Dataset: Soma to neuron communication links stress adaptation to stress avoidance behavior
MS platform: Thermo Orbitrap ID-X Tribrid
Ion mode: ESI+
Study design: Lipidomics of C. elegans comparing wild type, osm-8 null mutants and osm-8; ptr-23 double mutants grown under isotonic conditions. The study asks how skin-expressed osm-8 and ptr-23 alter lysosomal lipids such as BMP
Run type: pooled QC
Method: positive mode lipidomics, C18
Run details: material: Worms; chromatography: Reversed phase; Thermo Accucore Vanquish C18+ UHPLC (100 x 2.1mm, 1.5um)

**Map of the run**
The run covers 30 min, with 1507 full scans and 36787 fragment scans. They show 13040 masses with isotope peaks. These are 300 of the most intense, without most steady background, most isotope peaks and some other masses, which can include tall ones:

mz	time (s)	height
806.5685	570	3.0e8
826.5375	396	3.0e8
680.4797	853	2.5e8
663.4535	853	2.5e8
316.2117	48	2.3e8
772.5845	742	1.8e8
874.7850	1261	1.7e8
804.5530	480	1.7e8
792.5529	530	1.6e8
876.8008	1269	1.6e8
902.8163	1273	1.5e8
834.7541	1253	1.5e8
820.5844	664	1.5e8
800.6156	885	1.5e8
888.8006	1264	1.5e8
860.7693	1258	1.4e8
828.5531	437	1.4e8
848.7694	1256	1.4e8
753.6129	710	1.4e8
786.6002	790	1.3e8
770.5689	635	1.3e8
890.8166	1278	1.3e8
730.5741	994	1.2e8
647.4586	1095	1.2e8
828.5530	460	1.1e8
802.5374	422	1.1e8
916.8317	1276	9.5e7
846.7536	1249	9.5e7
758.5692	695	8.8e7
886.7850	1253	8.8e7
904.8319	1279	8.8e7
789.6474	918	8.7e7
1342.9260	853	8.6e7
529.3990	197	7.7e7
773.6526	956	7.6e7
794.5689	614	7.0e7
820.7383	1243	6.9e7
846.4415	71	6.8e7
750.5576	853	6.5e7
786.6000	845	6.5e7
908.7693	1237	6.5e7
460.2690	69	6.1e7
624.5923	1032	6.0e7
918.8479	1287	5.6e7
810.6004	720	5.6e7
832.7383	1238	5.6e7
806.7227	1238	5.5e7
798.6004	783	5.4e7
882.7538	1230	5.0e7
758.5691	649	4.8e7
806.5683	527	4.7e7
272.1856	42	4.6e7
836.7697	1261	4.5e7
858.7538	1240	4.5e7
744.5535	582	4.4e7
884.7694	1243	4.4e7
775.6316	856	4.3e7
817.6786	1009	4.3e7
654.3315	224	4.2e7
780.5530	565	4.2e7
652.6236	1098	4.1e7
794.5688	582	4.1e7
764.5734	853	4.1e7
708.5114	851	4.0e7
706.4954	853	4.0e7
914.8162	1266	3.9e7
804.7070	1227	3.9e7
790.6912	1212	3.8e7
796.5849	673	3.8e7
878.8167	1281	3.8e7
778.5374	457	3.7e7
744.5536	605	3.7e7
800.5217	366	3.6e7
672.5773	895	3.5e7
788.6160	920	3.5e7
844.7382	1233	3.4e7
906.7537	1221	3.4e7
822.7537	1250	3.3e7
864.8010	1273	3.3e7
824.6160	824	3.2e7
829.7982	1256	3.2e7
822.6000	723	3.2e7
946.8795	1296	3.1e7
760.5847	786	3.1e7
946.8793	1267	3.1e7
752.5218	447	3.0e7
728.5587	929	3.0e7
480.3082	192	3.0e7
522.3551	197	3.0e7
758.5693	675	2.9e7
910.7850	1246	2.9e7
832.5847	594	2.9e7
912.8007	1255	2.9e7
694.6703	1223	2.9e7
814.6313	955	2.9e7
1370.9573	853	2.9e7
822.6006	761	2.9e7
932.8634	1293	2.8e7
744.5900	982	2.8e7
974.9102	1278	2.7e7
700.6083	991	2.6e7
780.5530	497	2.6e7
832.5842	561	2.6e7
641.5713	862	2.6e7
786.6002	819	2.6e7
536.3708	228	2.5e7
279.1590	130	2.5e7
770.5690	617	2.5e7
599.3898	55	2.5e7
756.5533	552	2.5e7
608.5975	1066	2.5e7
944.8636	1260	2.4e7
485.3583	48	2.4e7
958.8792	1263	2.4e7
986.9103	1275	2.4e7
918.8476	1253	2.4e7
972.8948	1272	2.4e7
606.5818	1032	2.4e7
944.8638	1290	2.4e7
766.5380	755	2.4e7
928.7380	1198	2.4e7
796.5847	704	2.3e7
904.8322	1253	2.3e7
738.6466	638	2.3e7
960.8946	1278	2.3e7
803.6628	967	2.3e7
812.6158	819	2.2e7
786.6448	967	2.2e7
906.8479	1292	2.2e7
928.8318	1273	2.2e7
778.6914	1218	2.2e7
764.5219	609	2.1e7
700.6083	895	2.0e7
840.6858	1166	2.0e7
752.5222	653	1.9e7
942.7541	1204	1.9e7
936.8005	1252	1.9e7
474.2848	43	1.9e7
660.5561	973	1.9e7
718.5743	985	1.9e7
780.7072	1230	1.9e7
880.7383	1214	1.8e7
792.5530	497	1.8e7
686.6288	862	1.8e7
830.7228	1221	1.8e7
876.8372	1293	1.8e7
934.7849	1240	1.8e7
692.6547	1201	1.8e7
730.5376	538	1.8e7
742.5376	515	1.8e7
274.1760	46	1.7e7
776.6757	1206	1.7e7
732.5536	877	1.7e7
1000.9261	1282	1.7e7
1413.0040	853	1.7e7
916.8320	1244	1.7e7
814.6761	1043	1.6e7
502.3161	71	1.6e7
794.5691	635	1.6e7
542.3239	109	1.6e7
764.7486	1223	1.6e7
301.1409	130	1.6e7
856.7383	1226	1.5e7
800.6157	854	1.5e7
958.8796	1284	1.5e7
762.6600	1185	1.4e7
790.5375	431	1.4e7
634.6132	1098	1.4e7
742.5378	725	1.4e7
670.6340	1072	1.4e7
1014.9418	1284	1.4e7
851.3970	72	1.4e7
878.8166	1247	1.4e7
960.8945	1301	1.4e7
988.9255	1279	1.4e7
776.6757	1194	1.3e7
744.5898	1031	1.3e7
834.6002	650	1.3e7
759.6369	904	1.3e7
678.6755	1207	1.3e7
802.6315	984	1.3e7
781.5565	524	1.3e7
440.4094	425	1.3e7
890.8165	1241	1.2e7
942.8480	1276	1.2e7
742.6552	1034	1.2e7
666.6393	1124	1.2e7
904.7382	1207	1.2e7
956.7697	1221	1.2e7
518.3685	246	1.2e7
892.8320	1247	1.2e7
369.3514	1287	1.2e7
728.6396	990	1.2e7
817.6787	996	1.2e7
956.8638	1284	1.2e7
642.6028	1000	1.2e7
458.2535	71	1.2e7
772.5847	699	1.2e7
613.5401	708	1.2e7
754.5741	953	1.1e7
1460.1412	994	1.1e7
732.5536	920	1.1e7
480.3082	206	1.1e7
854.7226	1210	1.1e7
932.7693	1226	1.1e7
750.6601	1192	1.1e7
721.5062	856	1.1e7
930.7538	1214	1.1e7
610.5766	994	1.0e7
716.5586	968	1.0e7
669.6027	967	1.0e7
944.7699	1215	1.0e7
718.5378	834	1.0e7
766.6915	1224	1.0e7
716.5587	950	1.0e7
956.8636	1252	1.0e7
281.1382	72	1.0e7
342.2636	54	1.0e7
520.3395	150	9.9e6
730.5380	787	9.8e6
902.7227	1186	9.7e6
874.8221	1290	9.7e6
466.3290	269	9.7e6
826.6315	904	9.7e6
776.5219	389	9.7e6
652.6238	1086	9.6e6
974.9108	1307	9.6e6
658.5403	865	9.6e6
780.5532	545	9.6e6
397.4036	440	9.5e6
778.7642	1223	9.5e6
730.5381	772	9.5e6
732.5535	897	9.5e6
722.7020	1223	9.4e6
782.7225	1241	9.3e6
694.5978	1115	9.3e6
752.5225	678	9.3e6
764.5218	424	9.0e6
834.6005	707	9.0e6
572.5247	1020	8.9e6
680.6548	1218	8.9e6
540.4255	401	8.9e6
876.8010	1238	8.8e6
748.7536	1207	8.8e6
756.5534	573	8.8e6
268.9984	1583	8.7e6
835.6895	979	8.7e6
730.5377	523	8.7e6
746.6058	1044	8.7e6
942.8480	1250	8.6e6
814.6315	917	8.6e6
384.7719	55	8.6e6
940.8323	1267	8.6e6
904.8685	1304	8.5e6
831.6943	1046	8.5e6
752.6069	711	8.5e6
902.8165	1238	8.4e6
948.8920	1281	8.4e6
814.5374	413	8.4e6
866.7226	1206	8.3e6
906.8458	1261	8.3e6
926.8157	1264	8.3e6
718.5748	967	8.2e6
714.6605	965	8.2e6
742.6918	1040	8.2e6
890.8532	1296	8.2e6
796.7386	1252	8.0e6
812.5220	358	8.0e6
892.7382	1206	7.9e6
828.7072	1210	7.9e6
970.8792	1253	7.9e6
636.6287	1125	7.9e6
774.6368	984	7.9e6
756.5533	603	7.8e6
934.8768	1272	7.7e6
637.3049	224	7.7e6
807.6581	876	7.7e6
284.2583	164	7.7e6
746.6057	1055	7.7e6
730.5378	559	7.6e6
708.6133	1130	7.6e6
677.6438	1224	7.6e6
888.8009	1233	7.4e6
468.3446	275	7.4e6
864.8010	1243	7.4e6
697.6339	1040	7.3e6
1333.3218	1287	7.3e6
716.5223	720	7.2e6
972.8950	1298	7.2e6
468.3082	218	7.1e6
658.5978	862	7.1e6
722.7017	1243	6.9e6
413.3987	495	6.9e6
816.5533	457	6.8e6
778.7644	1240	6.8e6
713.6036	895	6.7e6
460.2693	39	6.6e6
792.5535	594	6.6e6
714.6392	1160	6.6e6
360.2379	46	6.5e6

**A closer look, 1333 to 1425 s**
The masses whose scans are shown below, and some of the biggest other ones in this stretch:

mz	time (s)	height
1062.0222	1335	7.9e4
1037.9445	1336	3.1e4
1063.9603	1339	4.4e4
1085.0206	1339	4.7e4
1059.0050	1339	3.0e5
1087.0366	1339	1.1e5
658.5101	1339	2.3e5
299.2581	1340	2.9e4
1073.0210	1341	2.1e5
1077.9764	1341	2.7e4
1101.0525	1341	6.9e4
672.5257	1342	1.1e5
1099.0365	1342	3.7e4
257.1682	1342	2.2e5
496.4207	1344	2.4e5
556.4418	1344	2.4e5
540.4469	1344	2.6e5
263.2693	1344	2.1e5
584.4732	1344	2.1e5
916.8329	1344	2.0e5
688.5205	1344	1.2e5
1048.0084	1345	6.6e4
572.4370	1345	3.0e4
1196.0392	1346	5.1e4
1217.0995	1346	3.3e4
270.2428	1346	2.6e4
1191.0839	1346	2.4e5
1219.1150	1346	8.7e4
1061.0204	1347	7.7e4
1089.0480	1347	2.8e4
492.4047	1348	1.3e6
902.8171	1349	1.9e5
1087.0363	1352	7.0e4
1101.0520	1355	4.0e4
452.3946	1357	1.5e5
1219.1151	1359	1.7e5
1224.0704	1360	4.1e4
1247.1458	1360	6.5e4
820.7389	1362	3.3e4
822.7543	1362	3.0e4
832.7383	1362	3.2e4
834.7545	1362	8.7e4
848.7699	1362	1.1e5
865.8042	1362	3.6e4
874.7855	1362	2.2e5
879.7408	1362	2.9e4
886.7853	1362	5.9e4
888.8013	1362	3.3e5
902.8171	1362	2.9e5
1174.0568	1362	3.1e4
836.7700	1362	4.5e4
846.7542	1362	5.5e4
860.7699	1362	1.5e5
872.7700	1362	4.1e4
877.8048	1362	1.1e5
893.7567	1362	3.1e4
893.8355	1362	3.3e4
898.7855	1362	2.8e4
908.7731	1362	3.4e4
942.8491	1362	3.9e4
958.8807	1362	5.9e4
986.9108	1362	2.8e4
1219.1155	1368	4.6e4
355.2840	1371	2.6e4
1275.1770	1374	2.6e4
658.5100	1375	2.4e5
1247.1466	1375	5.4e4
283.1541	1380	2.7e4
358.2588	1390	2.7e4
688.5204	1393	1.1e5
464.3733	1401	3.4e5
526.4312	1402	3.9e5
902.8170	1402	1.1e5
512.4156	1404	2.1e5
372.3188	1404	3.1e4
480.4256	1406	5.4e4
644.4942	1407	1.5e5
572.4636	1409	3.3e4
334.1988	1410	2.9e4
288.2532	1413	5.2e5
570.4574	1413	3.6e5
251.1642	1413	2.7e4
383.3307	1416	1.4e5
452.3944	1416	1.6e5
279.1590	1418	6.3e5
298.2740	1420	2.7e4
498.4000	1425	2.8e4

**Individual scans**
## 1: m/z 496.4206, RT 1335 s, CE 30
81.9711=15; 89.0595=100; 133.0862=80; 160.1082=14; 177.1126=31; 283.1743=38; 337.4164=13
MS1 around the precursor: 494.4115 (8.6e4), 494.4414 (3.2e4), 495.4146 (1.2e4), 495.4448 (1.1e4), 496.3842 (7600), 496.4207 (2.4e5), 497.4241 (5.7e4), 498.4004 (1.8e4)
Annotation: C26H58NO7+; most likely C26H54O7 as [M+NH4]+. No structure assigned. Confidence 0.90.

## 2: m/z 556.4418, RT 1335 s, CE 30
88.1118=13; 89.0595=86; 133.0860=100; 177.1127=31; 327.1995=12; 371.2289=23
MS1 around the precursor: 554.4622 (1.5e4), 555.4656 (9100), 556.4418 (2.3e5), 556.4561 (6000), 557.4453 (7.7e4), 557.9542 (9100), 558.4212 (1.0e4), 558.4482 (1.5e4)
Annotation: Likely Octaethylene glycol monododecyl ether, CCCCCCCCCCCCOCCOCCOCCOCCOCCOCCOCCOCCO or a close isomer (C28H58O9, [M+NH4]+). Confidence 0.75. Class: Organooxygen compounds.

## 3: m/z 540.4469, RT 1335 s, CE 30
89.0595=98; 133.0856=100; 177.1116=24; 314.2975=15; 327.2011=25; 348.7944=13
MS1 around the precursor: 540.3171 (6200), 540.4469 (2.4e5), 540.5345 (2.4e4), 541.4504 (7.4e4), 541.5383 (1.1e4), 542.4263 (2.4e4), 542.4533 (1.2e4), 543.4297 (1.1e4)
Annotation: Tentatively CCCCCCCCCCCCCCOCCOCCOCCOCCOCCOCCOCCO or a related isomer (C28H58O8, [M+NH4]+). Confidence 0.59.

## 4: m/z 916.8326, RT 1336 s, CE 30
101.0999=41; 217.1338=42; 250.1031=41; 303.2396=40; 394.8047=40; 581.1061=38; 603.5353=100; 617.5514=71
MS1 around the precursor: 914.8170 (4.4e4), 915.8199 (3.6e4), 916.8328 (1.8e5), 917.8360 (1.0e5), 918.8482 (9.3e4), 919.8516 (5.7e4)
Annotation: Ion formula probably C58H110NO6+.

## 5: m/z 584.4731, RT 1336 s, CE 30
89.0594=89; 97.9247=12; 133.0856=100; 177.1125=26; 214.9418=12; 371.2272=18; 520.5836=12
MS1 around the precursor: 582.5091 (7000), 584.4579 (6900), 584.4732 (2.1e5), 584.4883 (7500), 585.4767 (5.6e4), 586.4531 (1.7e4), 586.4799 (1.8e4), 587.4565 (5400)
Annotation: Peaks explained: 133.0856 C6H13O3+, 89.0594 C4H9O2+. Tentatively CCCCCCCCCCCCCCOCCOCCOCCOCCOCCOCCOCCOCCO or a related isomer (C30H62O9, [M+NH4]+). Confidence 0.60. Class: Organooxygen compounds.

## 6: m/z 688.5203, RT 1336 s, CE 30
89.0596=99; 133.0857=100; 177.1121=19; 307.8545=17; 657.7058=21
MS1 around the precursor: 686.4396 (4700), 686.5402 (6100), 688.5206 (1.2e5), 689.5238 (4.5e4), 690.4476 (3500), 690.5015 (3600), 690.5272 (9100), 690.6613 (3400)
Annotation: Tentatively CCCCCCCCCCCCOCCOCCOCCOCCOCCOCCOCCOCCOCCOCCOCCO or a related isomer (C34H70O12, [M+NH4]+). Confidence 0.68.

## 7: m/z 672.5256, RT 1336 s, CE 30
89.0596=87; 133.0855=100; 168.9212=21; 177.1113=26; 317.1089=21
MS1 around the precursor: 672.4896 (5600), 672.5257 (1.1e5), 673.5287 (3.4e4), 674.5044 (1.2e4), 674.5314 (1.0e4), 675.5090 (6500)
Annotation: C34H74NO11+; most likely C34H70O11 as [M+NH4]+. No structure assigned. Confidence 0.72.
Chance of each structure for C34H70O11 [M+NH4]+:
CCCCCCCCCCCCCCOCCOCCOCCOCCOCCOCCOCCOCCOCCOCCO: 0.18
something else: 0.82

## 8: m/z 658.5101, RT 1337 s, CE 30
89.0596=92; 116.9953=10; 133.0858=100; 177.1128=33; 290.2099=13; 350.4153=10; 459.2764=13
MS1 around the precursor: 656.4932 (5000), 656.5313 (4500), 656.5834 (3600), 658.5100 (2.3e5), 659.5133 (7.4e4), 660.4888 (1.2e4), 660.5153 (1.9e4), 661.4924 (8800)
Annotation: C33H72NO11+; most likely C33H68O11 as [M+NH4]+. No structure assigned. Confidence 0.77.
Chance of each structure for C33H68O11 [M+NH4]+:
C13-Alcohol-10-ethoxylate, CCCCCCCCCCCCCOCCOCCOCCOCCOCCOCCOCCOCCOCCOCCO: 0.23
CCCCCCCCCCCC(C)OCCOCCOCCOCCOCCOCCOCCOCCOCCOCCO: 0.20
CC(C)CCCCCCCCCCOCCOCCOCCOCCOCCOCCOCCOCCOCCOCCO: 0.05
something else: 0.52

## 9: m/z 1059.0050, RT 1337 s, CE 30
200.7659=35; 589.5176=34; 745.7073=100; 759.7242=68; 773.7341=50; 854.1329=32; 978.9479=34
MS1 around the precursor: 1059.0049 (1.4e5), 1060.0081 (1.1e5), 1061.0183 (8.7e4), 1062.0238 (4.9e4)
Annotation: C68H132NO6+; most likely C68H128O6 as [M+NH4]+. No structure assigned.

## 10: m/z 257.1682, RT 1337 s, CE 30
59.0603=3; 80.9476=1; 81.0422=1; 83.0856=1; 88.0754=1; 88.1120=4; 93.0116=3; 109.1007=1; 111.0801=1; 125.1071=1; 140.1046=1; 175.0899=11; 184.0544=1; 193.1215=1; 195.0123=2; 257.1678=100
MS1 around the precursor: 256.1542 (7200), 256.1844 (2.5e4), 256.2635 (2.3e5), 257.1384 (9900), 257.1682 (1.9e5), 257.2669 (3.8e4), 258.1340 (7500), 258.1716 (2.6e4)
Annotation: Fragments: 175.0899 C7H15N2OS+, 125.1071 C7H13N2+, 109.1007 C8H13+, 88.1120 C5H14N+, 83.0856 C6H11+, 59.0603 C2H7N2+. C13H25N2OS+; most likely C13H24N2OS as [M+H]+. No structure assigned. Confidence 0.70.

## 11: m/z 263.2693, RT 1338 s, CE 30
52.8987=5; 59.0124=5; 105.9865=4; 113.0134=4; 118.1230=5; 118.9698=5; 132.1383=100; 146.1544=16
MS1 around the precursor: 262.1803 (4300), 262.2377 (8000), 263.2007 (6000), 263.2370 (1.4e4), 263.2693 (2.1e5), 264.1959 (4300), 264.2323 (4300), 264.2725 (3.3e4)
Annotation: Ion formula probably C14H35N2O2+. This scan alone may not settle the call. Confidence 0.73.

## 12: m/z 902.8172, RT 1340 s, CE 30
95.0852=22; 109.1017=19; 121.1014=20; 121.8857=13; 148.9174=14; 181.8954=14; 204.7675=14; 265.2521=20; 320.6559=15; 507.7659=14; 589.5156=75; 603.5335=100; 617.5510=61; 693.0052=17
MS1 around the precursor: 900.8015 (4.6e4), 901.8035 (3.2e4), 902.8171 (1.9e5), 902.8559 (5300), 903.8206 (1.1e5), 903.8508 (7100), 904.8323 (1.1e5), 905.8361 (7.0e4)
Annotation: Level 3: TG 54:3 | C57H104O6 | [M+NH4]+.

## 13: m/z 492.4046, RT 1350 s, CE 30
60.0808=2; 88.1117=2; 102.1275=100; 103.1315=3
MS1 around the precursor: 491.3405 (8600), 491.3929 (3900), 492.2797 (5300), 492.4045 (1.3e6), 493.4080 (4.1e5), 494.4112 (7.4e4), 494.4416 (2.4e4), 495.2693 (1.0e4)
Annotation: Ion formula probably C30H54NO4+. Confidence 0.65.

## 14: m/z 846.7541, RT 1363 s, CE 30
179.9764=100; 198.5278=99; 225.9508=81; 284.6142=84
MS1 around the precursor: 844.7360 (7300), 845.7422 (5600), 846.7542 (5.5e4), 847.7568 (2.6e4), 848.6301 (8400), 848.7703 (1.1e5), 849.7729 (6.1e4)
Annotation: Ion formula probably C53H100NO6+. This scan alone may not settle the call. Much of the strong signal is not assigned to this ion.

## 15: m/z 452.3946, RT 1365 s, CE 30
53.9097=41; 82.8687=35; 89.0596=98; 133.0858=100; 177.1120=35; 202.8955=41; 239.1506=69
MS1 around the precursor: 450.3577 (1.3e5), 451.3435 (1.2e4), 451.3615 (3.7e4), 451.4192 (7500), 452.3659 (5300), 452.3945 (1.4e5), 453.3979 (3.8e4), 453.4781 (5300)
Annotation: C24H54NO6+; most likely C24H50O6 as [M+NH4]+. No structure assigned. Confidence 0.94.

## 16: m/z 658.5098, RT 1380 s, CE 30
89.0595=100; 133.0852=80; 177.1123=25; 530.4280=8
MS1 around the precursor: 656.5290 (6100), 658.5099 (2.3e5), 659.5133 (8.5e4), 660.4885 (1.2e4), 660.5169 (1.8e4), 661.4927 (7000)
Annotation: C33H72NO11+; most likely C33H68O11 as [M+NH4]+. No structure assigned. Confidence 0.94. Class: Organooxygen compounds.

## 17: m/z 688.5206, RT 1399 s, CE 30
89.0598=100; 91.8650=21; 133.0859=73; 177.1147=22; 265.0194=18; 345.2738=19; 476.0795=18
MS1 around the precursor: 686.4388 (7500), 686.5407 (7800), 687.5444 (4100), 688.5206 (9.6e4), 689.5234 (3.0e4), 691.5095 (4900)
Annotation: Composition C34H74NO12+; not identified further. Confidence 0.98.

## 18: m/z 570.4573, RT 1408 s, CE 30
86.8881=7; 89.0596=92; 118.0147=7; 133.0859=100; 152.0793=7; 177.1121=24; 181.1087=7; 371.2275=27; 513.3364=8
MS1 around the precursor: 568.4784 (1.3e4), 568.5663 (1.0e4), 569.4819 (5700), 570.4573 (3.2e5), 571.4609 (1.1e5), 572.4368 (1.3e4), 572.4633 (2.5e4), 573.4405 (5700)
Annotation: C29H64NO9+; most likely C29H60O9 as [M+NH4]+. No structure assigned. Confidence 0.94. Class: Organooxygen compounds.
Chance of each structure for C29H60O9 [M+NH4]+:
CCCCCCCCCCCC(C)OCCOCCOCCOCCOCCOCCOCCOCCO: 0.26
CCCCCCCCCCCCCOCCOCCOCCOCCOCCOCCOCCOCCO: 0.14
CCCCCCCCCCC(CC)OCCOCCOCCOCCOCCOCCOCCOCCO (in silico): 0.04
CCCCCCC(CCCCCC)OCCOCCOCCOCCOCCOCCOCCOCCO (in silico): 0.03
something else: 0.53

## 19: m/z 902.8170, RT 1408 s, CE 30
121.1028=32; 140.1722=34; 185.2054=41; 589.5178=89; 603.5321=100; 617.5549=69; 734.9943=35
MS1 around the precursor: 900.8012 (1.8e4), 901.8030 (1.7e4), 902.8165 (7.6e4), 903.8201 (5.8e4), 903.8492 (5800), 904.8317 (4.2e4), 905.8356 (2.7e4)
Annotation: Peaks explained: 603.5321 C39H71O4+, 589.5178 C38H69O4+. triacylglycerol; TG 54:3; C57H104O6; [M+NH4]+.

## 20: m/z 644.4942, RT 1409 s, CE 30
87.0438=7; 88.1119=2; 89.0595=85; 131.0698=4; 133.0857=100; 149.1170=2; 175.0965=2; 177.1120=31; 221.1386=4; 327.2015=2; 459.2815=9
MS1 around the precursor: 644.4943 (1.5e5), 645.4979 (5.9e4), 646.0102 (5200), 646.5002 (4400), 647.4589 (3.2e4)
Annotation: Assigned ions: 177.1120 C8H17O4+, 133.0857 C6H13O3+, 131.0698 C6H11O3+, 89.0595 C4H9O2+, 87.0438 C4H7O2+. C32H70NO11+; most likely C32H66O11 as [M+NH4]+. No structure assigned. Confidence 0.90. Class: Organooxygen compounds.
Chance of each structure for C32H66O11 [M+NH4]+:
CCCCCCCCCCCCOCCOCCOCCOCCOCCOCCOCCOCCOCCOCCO: 0.37
CC(C)CC(C)CC(CC(C)C)OCCOCCOCCOCCOCCOCCOCCOCCOCCOCCO: 0.06
CCCCCCCCCCC(C)OCCOCCOCCOCCOCCOCCOCCOCCOCCOCCO (in silico): 0.04
something else: 0.53

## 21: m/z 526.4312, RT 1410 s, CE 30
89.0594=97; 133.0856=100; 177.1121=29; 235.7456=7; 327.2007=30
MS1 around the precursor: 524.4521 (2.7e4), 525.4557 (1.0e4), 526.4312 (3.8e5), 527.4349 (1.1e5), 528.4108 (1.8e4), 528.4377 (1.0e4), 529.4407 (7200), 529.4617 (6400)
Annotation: C27H60NO8+; most likely C27H56O8 as [M+NH4]+. No structure assigned. Confidence 0.98.
Chance of each structure for C27H56O8 [M+NH4]+:
CCCCCCCCCCCCCOCCOCCOCCOCCOCCOCCOCCO: 0.19
CCCCCCCCCCCC(C)OCCOCCOCCOCCOCCOCCOCCO (in silico): 0.10
something else: 0.71

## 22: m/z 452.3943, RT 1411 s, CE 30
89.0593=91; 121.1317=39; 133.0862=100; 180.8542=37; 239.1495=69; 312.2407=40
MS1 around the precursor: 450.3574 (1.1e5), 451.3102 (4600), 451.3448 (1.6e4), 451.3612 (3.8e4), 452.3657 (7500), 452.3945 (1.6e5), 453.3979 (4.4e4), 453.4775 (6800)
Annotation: C24H54NO6+; most likely C24H50O6 as [M+NH4]+. No structure assigned. Confidence 0.93.

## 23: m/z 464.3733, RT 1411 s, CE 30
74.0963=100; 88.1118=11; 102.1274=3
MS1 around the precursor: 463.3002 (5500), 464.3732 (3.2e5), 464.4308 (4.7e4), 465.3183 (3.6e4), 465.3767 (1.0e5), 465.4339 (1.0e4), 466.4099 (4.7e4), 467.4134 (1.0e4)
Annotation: Ion formula probably C28H50NO4+. Confidence 0.75.

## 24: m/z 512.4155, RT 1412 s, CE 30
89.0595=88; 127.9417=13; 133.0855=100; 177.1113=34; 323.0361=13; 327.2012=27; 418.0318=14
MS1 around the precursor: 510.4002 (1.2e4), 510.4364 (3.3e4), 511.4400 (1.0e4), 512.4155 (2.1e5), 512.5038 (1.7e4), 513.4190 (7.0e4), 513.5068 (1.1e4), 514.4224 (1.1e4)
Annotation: Peaks explained: 327.2012 C14H31O8+, 177.1113 C8H17O4+, 133.0855 C6H13O3+, 89.0595 C4H9O2+. C26H58NO8+; most likely C26H54O8 as [M+NH4]+. No structure assigned. Confidence 0.95.

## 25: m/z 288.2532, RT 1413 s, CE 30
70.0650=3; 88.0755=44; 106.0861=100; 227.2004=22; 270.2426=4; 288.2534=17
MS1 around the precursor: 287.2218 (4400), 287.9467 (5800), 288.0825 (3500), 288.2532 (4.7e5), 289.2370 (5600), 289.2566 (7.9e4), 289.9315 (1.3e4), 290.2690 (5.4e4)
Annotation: Neutral losses: H2O (water) to 270.2426. [M+H]+ of Lauryl diethanolamide (C16H33NO3); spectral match. CCCCCCCCCCCC(=O)N(CCO)CCO Chain isomers are possible.

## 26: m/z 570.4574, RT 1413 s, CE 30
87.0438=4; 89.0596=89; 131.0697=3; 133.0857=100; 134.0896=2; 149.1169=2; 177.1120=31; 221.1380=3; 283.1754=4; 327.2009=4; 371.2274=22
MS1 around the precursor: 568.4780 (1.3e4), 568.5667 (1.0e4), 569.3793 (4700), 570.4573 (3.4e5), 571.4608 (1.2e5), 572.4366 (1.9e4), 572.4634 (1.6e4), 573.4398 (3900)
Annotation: C29H64NO9+; most likely C29H60O9 as [M+NH4]+. No structure assigned. Confidence 0.96.
Chance of each structure for C29H60O9 [M+NH4]+:
CCCCCCCCCCCC(C)OCCOCCOCCOCCOCCOCCOCCOCCO: 0.26
CCCCCCCCCCCCCOCCOCCOCCOCCOCCOCCOCCOCCO: 0.14
CCCCCCCCCCC(CC)OCCOCCOCCOCCOCCOCCOCCOCCO (in silico): 0.04
CCCCCCC(CCCCCC)OCCOCCOCCOCCOCCOCCOCCOCCO (in silico): 0.03
something else: 0.53

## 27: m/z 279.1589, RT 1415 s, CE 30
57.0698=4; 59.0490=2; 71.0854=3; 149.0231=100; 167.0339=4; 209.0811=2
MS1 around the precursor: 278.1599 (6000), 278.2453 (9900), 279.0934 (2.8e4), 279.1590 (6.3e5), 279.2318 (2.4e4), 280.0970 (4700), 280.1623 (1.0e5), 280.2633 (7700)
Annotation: Composition C16H23O4+; not identified further. Confidence 1.00.

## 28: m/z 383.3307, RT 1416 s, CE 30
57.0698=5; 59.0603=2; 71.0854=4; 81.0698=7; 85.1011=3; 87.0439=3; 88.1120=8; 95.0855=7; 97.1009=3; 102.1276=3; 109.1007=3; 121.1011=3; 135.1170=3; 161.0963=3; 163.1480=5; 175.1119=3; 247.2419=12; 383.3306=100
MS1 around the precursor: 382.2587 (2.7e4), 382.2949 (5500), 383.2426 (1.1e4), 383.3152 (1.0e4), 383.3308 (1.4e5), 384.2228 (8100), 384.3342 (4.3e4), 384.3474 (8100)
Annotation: Composition C27H43O+; not identified further. Confidence 0.97.
Chance of each structure:
Cholest-4,6-Dien-3-One, CC(C)CCCC(C)C1CCC2C3C=CC4=CC(=O)CCC4(C)C3CCC12C as [M+H]+: 0.50
3,5-cholestadien-7-one, CC(C)CCCC(C)C1CCC2C3C(=O)C=C4C=CCCC4(C)C3CCC12C as [M+H]+: 0.06
CC(C)CCCC(C)C1CCC2C3CC(O)C4=CC(=O)CCC4(C)C3CCC12C as [M+H-H2O]+: 0.03
something else: 0.41

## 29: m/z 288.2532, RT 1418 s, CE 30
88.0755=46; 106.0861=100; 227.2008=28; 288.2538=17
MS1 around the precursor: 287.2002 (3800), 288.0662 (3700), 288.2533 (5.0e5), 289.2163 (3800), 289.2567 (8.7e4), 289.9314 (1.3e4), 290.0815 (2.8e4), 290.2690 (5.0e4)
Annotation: Lauryl diethanolamide, CCCCCCCCCCCC(=O)N(CCO)CCO or a close isomer (C16H33NO3, [M+H]+). Confidence 0.99.
Chance of each structure for C16H33NO3 [M+H]+:
Lauryl diethanolamide, CCCCCCCCCCCC(=O)N(CCO)CCO: 0.16
something else: 0.84

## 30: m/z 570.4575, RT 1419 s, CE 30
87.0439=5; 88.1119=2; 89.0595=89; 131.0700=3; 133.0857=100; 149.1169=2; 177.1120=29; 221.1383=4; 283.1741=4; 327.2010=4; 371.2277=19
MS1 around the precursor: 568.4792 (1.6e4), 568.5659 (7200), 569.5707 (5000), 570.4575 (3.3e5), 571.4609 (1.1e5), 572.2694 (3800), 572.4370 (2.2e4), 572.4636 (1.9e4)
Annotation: Fragment formulas: 133.0857 C6H13O3+, 89.0595 C4H9O2+. C29H64NO9+; most likely C29H60O9 as [M+NH4]+. No structure assigned. Confidence 0.96.
Chance of each structure for C29H60O9 [M+NH4]+:
CCCCCCCCCCCC(C)OCCOCCOCCOCCOCCOCCOCCOCCO: 0.26
CCCCCCCCCCCCCOCCOCCOCCOCCOCCOCCOCCOCCO: 0.14
CCCCCCCCCCC(CC)OCCOCCOCCOCCOCCOCCOCCOCCO (in silico): 0.04
CCCCCCC(CCCCCC)OCCOCCOCCOCCOCCOCCOCCOCCO (in silico): 0.03
something else: 0.53

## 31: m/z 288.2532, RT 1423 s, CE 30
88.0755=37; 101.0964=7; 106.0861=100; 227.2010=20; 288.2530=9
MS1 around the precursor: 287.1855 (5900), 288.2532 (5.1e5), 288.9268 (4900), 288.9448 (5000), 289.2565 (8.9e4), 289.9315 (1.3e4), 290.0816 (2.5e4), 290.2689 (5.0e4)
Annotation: Lauryl diethanolamide, CCCCCCCCCCCC(=O)N(CCO)CCO or a close isomer (C16H33NO3, [M+H]+). Confidence 0.99. Class: Fatty Acyls.
Chance of each structure for C16H33NO3 [M+H]+:
Lauryl diethanolamide, CCCCCCCCCCCC(=O)N(CCO)CCO: 0.16
something else: 0.84

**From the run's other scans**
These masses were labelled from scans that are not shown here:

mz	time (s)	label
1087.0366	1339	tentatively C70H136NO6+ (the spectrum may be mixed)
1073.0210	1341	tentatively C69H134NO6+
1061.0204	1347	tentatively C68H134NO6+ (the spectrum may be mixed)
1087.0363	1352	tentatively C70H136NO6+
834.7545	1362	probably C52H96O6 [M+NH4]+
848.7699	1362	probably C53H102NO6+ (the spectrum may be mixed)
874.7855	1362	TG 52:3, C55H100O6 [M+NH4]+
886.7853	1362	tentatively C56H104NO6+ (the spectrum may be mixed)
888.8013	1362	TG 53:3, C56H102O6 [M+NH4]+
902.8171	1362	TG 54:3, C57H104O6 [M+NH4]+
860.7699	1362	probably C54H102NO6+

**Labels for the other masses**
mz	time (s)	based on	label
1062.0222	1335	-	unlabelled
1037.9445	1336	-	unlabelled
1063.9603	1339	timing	probably [M+Na]+ of the molecule that gives 1059.0050 (C68H128O6)
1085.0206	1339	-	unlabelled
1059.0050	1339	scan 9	probably C68H128O6 [M+NH4]+
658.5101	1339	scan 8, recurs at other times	probably C33H68O11 [M+NH4]+ (perhaps background, or a peak's tail)
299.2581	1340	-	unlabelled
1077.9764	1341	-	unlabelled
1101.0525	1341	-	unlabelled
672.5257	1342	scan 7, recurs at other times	probably C34H70O11 [M+NH4]+ (perhaps background, or a peak's tail)
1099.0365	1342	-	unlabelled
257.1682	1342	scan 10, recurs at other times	probably C13H24N2OS [M+H]+ (perhaps background, or a peak's tail)
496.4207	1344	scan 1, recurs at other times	probably C26H54O7 [M+NH4]+ (perhaps background, or a peak's tail)
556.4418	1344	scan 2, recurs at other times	likely Octaethylene glycol monododecyl ether or an isomer, C28H58O9 [M+NH4]+, usually a lab contaminant (perhaps background, or a peak's tail)
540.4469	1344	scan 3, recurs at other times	tentatively CCCCCCCCCCCCCCOCCOCCOCCOCCOCCOCCOCCO or an isomer, C28H58O8 [M+NH4]+, usually a lab contaminant (perhaps background, or a peak's tail)
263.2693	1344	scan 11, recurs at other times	tentatively C14H35N2O2+ (perhaps background, or a peak's tail)
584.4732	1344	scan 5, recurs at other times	tentatively CCCCCCCCCCCCCCOCCOCCOCCOCCOCCOCCOCCOCCO or an isomer, C30H62O9 [M+NH4]+, usually a lab contaminant (perhaps background, or a peak's tail)
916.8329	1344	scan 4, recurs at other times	tentatively C58H110NO6+ (perhaps background, or a peak's tail)
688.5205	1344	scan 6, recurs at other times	tentatively CCCCCCCCCCCCOCCOCCOCCOCCOCCOCCOCCOCCOCCOCCOCCO or an isomer, C34H70O12 [M+NH4]+, usually a lab contaminant (perhaps background, or a peak's tail)
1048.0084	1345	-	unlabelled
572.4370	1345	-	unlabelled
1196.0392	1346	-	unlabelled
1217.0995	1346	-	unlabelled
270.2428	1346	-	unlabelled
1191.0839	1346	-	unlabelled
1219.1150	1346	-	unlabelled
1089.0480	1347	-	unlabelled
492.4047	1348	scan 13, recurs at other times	tentatively C30H54NO4+ (perhaps background, or a peak's tail)
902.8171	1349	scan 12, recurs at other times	TG 54:3, C57H104O6 [M+NH4]+ (perhaps background, or a peak's tail)
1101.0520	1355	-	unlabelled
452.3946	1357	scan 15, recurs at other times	probably C24H50O6 [M+NH4]+ (perhaps background, or a peak's tail)
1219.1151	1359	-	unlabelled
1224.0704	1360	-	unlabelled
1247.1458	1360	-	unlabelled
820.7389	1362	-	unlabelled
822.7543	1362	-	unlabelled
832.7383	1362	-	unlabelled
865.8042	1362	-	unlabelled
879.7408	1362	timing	probably [M+Na]+ of the molecule that gives 874.7855 (TG 52:3)
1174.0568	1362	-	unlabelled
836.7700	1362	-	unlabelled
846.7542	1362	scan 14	tentatively C53H100NO6+ (the spectrum may be mixed)
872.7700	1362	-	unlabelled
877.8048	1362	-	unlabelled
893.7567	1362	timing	probably [M+Na]+ of the molecule that gives 888.8013 (TG 53:3)
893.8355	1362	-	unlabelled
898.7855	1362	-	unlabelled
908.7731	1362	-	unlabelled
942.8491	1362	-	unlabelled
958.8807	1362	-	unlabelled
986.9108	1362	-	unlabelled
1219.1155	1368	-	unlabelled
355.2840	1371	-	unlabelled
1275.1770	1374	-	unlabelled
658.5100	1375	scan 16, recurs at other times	probably C33H68O11 [M+NH4]+ (perhaps background, or a peak's tail)
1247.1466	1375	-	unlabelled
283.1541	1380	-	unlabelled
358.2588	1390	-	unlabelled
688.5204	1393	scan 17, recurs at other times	C34H74NO12+ (perhaps background, or a peak's tail)
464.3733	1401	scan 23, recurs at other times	tentatively C28H50NO4+ (perhaps background, or a peak's tail)
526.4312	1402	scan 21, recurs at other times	probably C27H56O8 [M+NH4]+ (perhaps background, or a peak's tail)
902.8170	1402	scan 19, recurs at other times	TG 54:3, C57H104O6 [M+NH4]+ (perhaps background, or a peak's tail)
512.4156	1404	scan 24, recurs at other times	probably C26H54O8 [M+NH4]+ (perhaps background, or a peak's tail)
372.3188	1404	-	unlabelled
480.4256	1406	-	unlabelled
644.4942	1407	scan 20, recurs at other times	probably C32H66O11 [M+NH4]+ (perhaps background, or a peak's tail)
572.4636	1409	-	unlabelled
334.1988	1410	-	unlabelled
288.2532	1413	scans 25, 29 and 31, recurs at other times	putatively Lauryl diethanolamide or an isomer, C16H33NO3 [M+H]+, usually a lab contaminant (perhaps background, or a peak's tail)
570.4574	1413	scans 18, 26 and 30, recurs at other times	probably C29H60O9 [M+NH4]+ (perhaps background, or a peak's tail)
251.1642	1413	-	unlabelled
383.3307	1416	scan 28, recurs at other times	C27H43O+ (perhaps background, or a peak's tail)
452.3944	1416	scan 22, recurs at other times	probably C24H50O6 [M+NH4]+ (perhaps background, or a peak's tail)
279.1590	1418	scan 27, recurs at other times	C16H23O4+ (perhaps background, or a peak's tail)
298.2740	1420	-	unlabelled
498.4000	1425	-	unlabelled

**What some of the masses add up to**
- At 1339 s, 2 masses probably come from one molecule, C68H128O6: 1059.0050 [M+NH4]+ and 1063.9603 [M+Na]+.
- At 1362 s, 2 masses probably come from one molecule, TG 53:3 (C56H102O6): 888.8013 [M+NH4]+ and 893.7567 [M+Na]+.
- At 1362 s, 2 masses probably come from one molecule, TG 52:3 (C55H100O6): 874.7855 [M+NH4]+ and 879.7408 [M+Na]+.